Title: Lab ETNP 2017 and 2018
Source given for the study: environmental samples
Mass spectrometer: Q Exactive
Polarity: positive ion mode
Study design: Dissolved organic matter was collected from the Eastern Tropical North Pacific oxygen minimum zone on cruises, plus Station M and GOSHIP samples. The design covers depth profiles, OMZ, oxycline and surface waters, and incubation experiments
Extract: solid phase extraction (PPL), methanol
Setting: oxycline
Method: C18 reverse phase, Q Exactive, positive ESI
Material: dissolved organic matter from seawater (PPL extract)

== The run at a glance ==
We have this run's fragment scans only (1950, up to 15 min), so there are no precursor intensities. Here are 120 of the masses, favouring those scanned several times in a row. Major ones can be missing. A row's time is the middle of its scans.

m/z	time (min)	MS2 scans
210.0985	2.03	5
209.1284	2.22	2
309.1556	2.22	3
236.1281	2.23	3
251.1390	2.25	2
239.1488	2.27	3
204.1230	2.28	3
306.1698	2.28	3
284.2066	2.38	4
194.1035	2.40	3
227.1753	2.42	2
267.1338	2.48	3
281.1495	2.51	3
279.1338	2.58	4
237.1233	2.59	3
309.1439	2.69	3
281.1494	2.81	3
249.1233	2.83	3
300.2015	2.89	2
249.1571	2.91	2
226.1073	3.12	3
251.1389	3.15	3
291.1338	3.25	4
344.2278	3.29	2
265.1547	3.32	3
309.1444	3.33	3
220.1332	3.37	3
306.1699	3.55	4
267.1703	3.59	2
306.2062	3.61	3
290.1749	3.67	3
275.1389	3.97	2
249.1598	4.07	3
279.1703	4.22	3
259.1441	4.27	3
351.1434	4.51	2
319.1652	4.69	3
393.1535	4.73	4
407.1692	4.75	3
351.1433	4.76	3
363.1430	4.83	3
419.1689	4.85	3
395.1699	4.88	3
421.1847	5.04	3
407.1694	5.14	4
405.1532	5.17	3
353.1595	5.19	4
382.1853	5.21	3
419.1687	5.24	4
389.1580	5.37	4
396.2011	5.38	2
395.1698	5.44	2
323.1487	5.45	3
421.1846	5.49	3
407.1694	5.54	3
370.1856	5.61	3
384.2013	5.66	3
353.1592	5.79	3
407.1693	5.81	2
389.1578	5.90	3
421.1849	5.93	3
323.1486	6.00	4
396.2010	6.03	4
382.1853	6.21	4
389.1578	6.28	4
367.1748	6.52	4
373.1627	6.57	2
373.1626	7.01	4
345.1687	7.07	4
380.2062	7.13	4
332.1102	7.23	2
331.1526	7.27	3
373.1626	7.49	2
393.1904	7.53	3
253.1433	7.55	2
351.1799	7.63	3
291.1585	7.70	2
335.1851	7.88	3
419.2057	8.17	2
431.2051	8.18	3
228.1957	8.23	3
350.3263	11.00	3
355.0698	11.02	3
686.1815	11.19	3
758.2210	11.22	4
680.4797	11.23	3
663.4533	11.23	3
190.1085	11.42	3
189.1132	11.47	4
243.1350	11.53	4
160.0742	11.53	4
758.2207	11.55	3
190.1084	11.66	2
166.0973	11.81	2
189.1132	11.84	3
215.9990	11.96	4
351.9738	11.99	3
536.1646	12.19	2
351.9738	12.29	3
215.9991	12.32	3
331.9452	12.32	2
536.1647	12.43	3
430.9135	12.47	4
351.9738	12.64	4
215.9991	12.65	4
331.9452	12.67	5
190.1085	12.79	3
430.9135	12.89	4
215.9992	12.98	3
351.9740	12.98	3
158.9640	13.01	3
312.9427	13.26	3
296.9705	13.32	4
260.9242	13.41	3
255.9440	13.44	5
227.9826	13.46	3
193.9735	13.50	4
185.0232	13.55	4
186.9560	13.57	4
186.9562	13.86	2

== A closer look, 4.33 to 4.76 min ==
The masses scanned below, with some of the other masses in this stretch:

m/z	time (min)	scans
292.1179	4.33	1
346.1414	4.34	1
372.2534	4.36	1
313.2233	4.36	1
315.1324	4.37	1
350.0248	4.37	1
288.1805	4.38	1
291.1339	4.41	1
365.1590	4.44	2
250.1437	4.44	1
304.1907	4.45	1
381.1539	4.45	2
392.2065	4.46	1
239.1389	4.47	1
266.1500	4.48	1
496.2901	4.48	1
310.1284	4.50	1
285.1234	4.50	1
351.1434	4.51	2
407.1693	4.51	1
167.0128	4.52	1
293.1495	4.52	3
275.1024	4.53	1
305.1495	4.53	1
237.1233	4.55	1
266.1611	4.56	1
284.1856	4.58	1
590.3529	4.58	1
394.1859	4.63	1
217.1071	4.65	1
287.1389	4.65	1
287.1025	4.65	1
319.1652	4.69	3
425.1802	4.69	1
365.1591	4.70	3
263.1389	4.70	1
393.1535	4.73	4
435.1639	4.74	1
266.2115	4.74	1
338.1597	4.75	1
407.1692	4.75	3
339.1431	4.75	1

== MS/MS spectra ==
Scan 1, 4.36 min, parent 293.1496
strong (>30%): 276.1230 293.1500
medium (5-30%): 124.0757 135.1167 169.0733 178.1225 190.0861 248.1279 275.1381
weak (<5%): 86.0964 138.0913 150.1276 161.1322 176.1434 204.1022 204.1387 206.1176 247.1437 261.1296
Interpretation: Likely formula C15H20N2O4 ([M+H]+, ion C15H21N2O4+). Estimated probability 0.72.
Candidates for C15H20N2O4 [M+H]+, with the chance of each: Bripiodionen, CC(C)C1OC(=C2C(=O)C(CC(N)=O)N=C2O)C=CC1C 0.17; Epiderstatin, CC1CC(C)C(O)=NC1=CC(=O)CC1CC(=O)N=C(O)C1 0.09; not listed 0.74
Fragment ions: 86.0964: C5H12N+; 124.0757: C7H10NO+; 135.1167: C10H15+; 138.0913: C8H12NO+; 150.1276: C10H16N+; 161.1322: C12H17+; 169.0733: C8H11NO3+•; 176.1434: C12H18N+; 178.1225: C11H16NO+; 190.0861: C11H12NO2+; 204.1022: C12H14NO2+ (C3H7NO2 lost); 204.1387: C13H18NO+ (C2H3NO3 lost); 206.1176: C12H16NO2+ (C3H5NO2 lost); 247.1437: C14H19N2O2+ (CH2O2 lost); 248.1279: C14H18NO3+ (CH3NO lost); 275.1381: C15H19N2O3+ (H2O lost); 276.1230: C15H18NO4+ (NH3 lost); 293.1500: C15H21N2O4+ precursor

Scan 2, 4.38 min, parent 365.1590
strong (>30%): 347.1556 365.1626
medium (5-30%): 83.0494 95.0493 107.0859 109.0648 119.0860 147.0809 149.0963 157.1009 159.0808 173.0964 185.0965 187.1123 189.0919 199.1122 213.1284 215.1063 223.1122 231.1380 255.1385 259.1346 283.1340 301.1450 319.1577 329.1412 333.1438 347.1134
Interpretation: Precursor loses C6H12O6 to 185.0965. Low-mass fragments fit 157.1009 C12H13+, 149.0963 C10H13O+, 119.0860 C9H11+, 109.0648 C7H9O+, 107.0859 C8H11+, 95.0493 C6H7O+, 83.0494 C5H7O+.

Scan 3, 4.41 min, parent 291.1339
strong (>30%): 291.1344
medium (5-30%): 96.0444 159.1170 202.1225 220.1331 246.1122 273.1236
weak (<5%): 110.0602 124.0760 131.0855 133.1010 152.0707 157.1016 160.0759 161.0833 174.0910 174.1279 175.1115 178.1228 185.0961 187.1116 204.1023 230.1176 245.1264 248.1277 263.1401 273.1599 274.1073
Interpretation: Likely formula C15H18N2O4 ([M+H]+, ion C15H19N2O4+). Estimated probability 0.83.
Fragment ions: 96.0444: C5H6NO+; 110.0602: C6H8NO+; 124.0760: C7H10NO+; 131.0855: C10H11+; 133.1010: C10H13+; 152.0707: C8H10NO2+; 157.1016: C12H13+; 159.1170: C12H15+; 160.0759: C10H10NO+; 174.0910: C11H12NO+; 174.1279: C12H16N+; 175.1115: C12H15O+; 178.1228: C11H16NO+; 185.0961: C13H13O+; 187.1116: C13H15O+; 202.1225: C13H16NO+ (C2H3NO3 lost); 204.1023: C12H14NO2+ (C3H5NO2 lost); 220.1331: C13H18NO2+ (C2HNO2 lost); 230.1176: C14H16NO2+ (CH3NO2 lost); 246.1122: C14H16NO3+ (CH3NO lost); 248.1277: C14H18NO3+ (HNCO lost); 273.1236: C15H17N2O3+ (H2O lost); 274.1073: C15H16NO4+ (NH3 lost); 291.1344: C15H19N2O4+ precursor

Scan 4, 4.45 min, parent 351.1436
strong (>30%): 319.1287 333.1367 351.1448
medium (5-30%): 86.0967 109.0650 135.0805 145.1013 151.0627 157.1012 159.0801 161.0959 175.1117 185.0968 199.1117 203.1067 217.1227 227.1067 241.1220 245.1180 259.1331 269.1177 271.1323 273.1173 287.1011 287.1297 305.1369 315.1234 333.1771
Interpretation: Precursor loses 2 H2O to 315.1234, C6H8O6 to 175.1117. Low-mass fragments fit 157.1012 C12H13+, 145.1013 C11H13+, 135.0805 C9H11O+, 109.0650 C7H9O+, 86.0967 C5H12N+. Commonly read as 86.0967 (leucine or isoleucine immonium), though other structures fit.

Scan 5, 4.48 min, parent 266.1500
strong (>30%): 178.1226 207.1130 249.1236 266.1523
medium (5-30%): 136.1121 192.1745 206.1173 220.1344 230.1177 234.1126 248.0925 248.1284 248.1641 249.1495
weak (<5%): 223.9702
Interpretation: Best ion formula, uncertain: C13H20N3O3+. Estimated probability 0.81.
Fragment ions: 136.1121: C9H14N+; 178.1226: C11H16NO+ (C2H4N2O2 lost); 206.1173: C12H16NO2+ (CH4N2O lost); 207.1130: C11H15N2O2+ (C2H5NO lost); 249.1236: C13H17N2O3+ (NH3 lost); 266.1523: C13H20N3O3+ precursor

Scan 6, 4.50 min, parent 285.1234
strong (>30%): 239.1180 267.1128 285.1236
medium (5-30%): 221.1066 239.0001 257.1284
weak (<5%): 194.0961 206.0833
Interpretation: Likely formula C16H16N2O3 ([M+H]+, ion C16H17N2O3+). Estimated probability 0.90.
Candidates for C16H16N2O3 [M+H]+, with the chance of each: Fusarindole E, O=C(c1nccc2c1[nH]c1ccccc12)C(O)CCCO 0.06; CC(O)CCc1nc(C(=O)O)cc2c1[nH]c1ccccc12 (in silico) 0.04; not listed 0.90
Fragment ions: 194.0961: C14H12N+ (C2H5NO3 lost); 221.1066: C15H13N2+ (CH2O2 + H2O lost); 239.1180: C15H15N2O+ (CH2O2 lost); 257.1284: C15H17N2O2+ (CO lost); 267.1128: C16H15N2O2+ (H2O lost); 285.1236: C16H17N2O3+ precursor

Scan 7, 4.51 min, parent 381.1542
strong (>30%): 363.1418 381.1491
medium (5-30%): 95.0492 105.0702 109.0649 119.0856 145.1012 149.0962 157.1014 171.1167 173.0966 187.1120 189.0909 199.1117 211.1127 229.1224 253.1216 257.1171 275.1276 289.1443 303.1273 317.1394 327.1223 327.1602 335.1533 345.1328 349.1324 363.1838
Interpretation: Precursor loses 2 H2O to 345.1328, 3 H2O to 327.1223, CH2O2 + H2O to 317.1394. Low-mass fragments fit 171.1167 C13H15+, 157.1014 C12H13+, 149.0962 C10H13O+, 145.1012 C11H13+, 119.0856 C9H11+, 109.0649 C7H9O+, 105.0702 C8H9+, 95.0492 C6H7O+.

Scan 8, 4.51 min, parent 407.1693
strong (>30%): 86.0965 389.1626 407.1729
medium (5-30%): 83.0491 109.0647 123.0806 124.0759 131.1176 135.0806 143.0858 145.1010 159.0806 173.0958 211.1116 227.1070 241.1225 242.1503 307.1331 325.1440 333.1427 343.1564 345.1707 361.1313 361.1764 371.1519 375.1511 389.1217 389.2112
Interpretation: Precursor loses C6H12O6 to 227.1070. Low-mass fragments fit 145.1010 C11H13+, 143.0858 C11H11+, 135.0806 C9H11O+, 131.1176 C6H15N2O+, 124.0759 C7H10NO+, 123.0806 C8H11O+, 109.0647 C7H9O+, 86.0965 C5H12N+, 83.0491 C5H7O+. Commonly read as 86.0965 (leucine or isoleucine immonium), though other structures fit.

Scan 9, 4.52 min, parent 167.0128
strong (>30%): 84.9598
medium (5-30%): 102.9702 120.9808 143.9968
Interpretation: Likely inorganic or metal-containing ion. Estimated probability 0.80.

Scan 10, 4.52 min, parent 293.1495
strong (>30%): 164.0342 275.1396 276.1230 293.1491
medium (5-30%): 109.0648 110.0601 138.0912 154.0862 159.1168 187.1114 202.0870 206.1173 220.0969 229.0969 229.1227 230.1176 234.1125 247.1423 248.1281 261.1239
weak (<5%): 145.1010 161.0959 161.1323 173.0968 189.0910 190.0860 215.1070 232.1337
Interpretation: Likely formula C15H20N2O4 ([M+H]+, ion C15H21N2O4+). Estimated probability 0.71.
Candidates for C15H20N2O4 [M+H]+, with the chance of each: Bripiodionen, CC(C)C1OC(=C2C(=O)C(CC(N)=O)N=C2O)C=CC1C 0.18; Epiderstatin, CC1CC(C)C(O)=NC1=CC(=O)CC1CC(=O)N=C(O)C1 0.05; CC1CC(C)C(=O)C(C(=N)CC2CC(=O)NC(=O)C2)C1=O 0.04; not listed 0.73
Fragment ions: 109.0648: C7H9O+; 110.0601: C6H8NO+; 138.0912: C8H12NO+; 145.1010: C11H13+; 154.0862: C8H12NO2+; 159.1168: C12H15+; 161.0959: C11H13O+; 161.1323: C12H17+; 164.0342: C8H6NO3+; 173.0968: C12H13O+; 187.1114: C13H15O+; 189.0910: C12H13O2+; 190.0860: C11H12NO2+; 202.0870: C12H12NO2+ (C3H9NO2 lost); 206.1173: C12H16NO2+ (C3H5NO2 lost); 215.1070: C14H15O2+ (CH6N2O2 lost); 220.0969: C12H14NO3+ (C3H7NO lost); 229.0969: C13H13N2O2+; 230.1176: C14H16NO2+ (CH5NO2 lost); 232.1337: C14H18NO2+ (CH3NO2 lost); 234.1125: C13H16NO3+ (C2H5NO lost); 248.1281: C14H18NO3+ (CH3NO lost); 261.1239: C14H17N2O3+ (CH4O lost); 275.1396: C15H19N2O3+ (H2O lost); 276.1230: C15H18NO4+ (NH3 lost); 293.1491: C15H21N2O4+ precursor

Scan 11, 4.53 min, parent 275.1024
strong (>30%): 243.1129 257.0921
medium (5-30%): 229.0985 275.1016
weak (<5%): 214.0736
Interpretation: The ion is C14H15N2O4+. May be an in-source fragment. Estimated probability 0.96.
Fragment ions: 257.0921: C14H13N2O3+ (H2O lost); 275.1016: C14H15N2O4+ precursor

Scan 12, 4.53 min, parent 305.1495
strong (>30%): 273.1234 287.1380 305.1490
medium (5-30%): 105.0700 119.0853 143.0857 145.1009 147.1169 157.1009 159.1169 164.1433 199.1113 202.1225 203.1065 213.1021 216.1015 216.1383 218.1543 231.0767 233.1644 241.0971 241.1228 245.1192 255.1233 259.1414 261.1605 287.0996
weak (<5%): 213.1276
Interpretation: Likely formula C16H20N2O4 ([M+H]+, ion C16H21N2O4+). Estimated probability 0.70.
Candidates for C16H20N2O4 [M+H]+, with the chance of each: Tomaymycin, CC=C1CC2C(OC)Nc3cc(O)c(OC)cc3C(=O)N2C1 0.38; not listed 0.62
Fragment ions: 105.0700: C8H9+; 119.0853: C9H11+; 143.0857: C11H11+; 145.1009: C11H13+; 147.1169: C11H15+; 157.1009: C12H13+; 159.1169: C12H15+; 164.1433: C11H18N+; 199.1113: C14H15O+; 202.1225: C13H16NO+; 203.1065: C13H15O2+; 213.1021: C13H13N2O+ (C3H8O3 lost); 213.1276: C15H17O+ (CH4N2O3 lost); 216.1015: C13H14NO2+ (C3H7NO2 lost); 216.1383: C14H18NO+ (C2H3NO3 lost); 218.1543: C14H20NO+ (C2HNO3 lost); 231.0767: C12H11N2O3+ (C4H10O lost); 233.1644: C14H21N2O+ (C2O3 lost); 241.0971: C14H13N2O2+; 261.1605: C15H21N2O2+ (CO2 lost); 273.1234: C15H17N2O3+ (CH4O lost); 287.1380: C16H19N2O3+ (H2O lost); 305.1490: C16H21N2O4+ precursor

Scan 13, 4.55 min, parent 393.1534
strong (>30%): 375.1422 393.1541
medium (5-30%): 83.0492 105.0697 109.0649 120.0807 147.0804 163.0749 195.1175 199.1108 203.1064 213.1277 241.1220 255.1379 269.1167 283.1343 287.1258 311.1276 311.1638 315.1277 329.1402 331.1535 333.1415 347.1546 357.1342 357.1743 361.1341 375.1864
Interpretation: Precursor loses H2O to 375.1422. Low-mass fragments fit 120.0807 C8H10N+, 109.0649 C7H9O+, 105.0697 C8H9+, 83.0492 C5H7O+. Commonly read as 120.0807 (phenylalanine immonium), though other structures fit.

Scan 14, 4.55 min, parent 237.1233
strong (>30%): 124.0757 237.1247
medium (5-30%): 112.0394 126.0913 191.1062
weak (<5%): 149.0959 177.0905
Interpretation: Likely formula C12H16N2O3 ([M+H]+, ion C12H17N2O3+). Estimated probability 0.84.
Candidates for C12H16N2O3 [M+H]+, with the chance of each: Cyclobarbital, CCC1(C2=CCCCC2)C(=O)NC(=O)NC1=O 0.16; Hexobarbital, CN1C(=O)NC(=O)C(C)(C2=CCCCC2)C1=O 0.03; not listed 0.81
Fragment ions: 112.0394: C5H6NO2+; 124.0757: C7H10NO+; 126.0913: C7H12NO+; 149.0959: C10H13O+ (C2H4N2O2 lost); 177.0905: C11H13O2+ (CH4N2O lost); 237.1247: C12H17N2O3+ precursor

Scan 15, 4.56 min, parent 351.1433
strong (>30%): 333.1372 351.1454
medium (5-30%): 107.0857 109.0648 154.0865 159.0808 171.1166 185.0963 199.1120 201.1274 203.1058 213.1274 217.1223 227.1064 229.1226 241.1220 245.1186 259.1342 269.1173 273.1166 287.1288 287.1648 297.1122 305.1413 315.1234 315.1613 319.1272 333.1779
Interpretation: Best ion formula, uncertain: C18H23O7+. Estimated probability 0.81.
Fragment ions: 107.0857: C8H11+; 109.0648: C7H9O+; 159.0808: C11H11O+; 171.1166: C13H15+; 185.0963: C13H13O+; 199.1120: C14H15O+; 201.1274: C14H17O+; 203.1058: C13H15O2+; 213.1274: C15H17O+; 217.1223: C14H17O2+; 227.1064: C15H15O2+; 229.1226: C15H17O2+; 241.1220: C16H17O2+; 269.1173: C17H17O3+; 287.1288: C17H19O4+ (CH2O2 + H2O lost); 297.1122: C18H17O4+ (3 H2O lost); 315.1234: C18H19O5+ (2 H2O lost); 351.1454: C18H23O7+ precursor

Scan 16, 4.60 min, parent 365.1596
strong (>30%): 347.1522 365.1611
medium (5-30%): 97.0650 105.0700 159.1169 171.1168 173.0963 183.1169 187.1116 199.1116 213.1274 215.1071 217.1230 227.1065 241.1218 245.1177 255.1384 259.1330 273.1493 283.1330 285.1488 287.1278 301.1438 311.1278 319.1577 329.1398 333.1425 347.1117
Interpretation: Likely formula C19H24O7 ([M+H]+, ion C19H25O7+). Estimated probability 0.90.
Fragment ions: 97.0650: C6H9O+; 105.0700: C8H9+; 159.1169: C12H15+; 171.1168: C13H15+; 173.0963: C12H13O+; 183.1169: C14H15+; 187.1116: C13H15O+; 199.1116: C14H15O+; 213.1274: C15H17O+; 215.1071: C14H15O2+; 217.1230: C14H17O2+; 227.1065: C15H15O2+; 241.1218: C16H17O2+; 245.1177: C15H17O3+; 255.1384: C17H19O2+; 259.1330: C16H19O3+; 273.1493: C17H21O3+ (C2H4O4 lost); 283.1330: C18H19O3+; 285.1488: C18H21O3+ (CH4O4 lost); 287.1278: C17H19O4+ (C2H6O3 lost); 301.1438: C18H21O4+ (CH2O2 + H2O lost); 311.1278: C19H19O4+ (3 H2O lost); 365.1611: C19H25O7+ precursor

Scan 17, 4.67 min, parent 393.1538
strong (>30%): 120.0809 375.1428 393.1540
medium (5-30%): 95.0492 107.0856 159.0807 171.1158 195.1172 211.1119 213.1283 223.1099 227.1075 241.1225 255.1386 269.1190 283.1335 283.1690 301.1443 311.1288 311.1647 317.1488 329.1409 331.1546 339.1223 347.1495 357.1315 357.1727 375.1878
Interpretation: Precursor loses H2O to 375.1428, CH2O2 to 347.1495, 3 H2O to 339.1223. Low-mass fragments fit 120.0809 C8H10N+, 107.0856 C8H11+, 95.0492 C6H7O+. Commonly read as 120.0809 (phenylalanine immonium), though other structures fit.

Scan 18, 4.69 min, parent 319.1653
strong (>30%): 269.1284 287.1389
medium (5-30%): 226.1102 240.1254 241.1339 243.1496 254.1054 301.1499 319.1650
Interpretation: Best ion formula, uncertain: C17H23N2O4+. Estimated probability 0.79.
Fragment ions: 226.1102: C14H14N2O+•; 240.1254: C15H16N2O+•; 241.1339: C15H17N2O+ (C2H6O3 lost); 243.1496: C15H19N2O+ (C2H4O3 lost); 269.1284: C16H17N2O2+; 287.1389: C16H19N2O3+ (CH4O lost); 319.1650: C17H23N2O4+ precursor

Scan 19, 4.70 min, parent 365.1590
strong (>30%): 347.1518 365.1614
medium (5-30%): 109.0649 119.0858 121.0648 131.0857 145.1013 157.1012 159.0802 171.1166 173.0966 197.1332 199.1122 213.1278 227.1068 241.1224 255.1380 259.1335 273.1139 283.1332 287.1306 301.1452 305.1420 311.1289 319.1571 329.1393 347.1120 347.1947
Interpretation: Likely formula C19H24O7 ([M+H]+, ion C19H25O7+). Estimated probability 0.86.
Fragment ions: 109.0649: C7H9O+; 119.0858: C9H11+; 121.0648: C8H9O+; 131.0857: C10H11+; 145.1013: C11H13+; 157.1012: C12H13+; 159.0802: C11H11O+; 171.1166: C13H15+; 173.0966: C12H13O+; 197.1332: C15H17+; 199.1122: C14H15O+; 213.1278: C15H17O+; 227.1068: C15H15O2+; 241.1224: C16H17O2+; 255.1380: C17H19O2+; 259.1335: C16H19O3+; 283.1332: C18H19O3+; 311.1289: C19H19O4+ (3 H2O lost); 329.1393: C19H21O5+ (2 H2O lost); 365.1614: C19H25O7+ precursor

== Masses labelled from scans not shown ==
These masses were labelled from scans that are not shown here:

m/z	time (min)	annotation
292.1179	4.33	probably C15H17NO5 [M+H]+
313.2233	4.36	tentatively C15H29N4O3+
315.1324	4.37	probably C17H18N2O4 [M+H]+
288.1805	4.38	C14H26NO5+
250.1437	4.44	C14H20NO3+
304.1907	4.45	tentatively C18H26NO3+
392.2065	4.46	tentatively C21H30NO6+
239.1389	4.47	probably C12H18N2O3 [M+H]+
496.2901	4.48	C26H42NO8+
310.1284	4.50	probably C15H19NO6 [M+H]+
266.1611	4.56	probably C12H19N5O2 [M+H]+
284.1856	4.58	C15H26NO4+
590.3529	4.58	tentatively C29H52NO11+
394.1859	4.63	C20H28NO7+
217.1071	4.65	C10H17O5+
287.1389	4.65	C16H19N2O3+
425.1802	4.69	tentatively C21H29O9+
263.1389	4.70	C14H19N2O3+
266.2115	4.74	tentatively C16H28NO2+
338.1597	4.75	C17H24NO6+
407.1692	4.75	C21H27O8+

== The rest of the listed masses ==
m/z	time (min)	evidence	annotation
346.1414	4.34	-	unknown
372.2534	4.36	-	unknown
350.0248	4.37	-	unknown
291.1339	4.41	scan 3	probably C15H18N2O4 [M+H]+
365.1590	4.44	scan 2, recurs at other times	unknown (perhaps background, or a peak's tail)
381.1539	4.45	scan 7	unknown
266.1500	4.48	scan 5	tentatively C13H20N3O3+
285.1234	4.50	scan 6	probably C16H16N2O3 [M+H]+
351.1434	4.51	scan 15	tentatively C18H23O7+
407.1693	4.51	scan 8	unknown
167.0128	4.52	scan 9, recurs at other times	probably an inorganic or metal-containing ion (perhaps background, or a peak's tail)
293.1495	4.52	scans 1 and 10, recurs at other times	probably C15H20N2O4 [M+H]+ (perhaps background, or a peak's tail)
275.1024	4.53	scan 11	C14H15N2O4+
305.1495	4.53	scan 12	probably C16H20N2O4 [M+H]+
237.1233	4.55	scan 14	probably C12H16N2O3 [M+H]+
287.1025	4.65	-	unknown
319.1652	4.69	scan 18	tentatively C17H23N2O4+
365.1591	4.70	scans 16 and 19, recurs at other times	probably C19H24O7 [M+H]+ (perhaps background, or a peak's tail)
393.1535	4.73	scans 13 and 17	unknown
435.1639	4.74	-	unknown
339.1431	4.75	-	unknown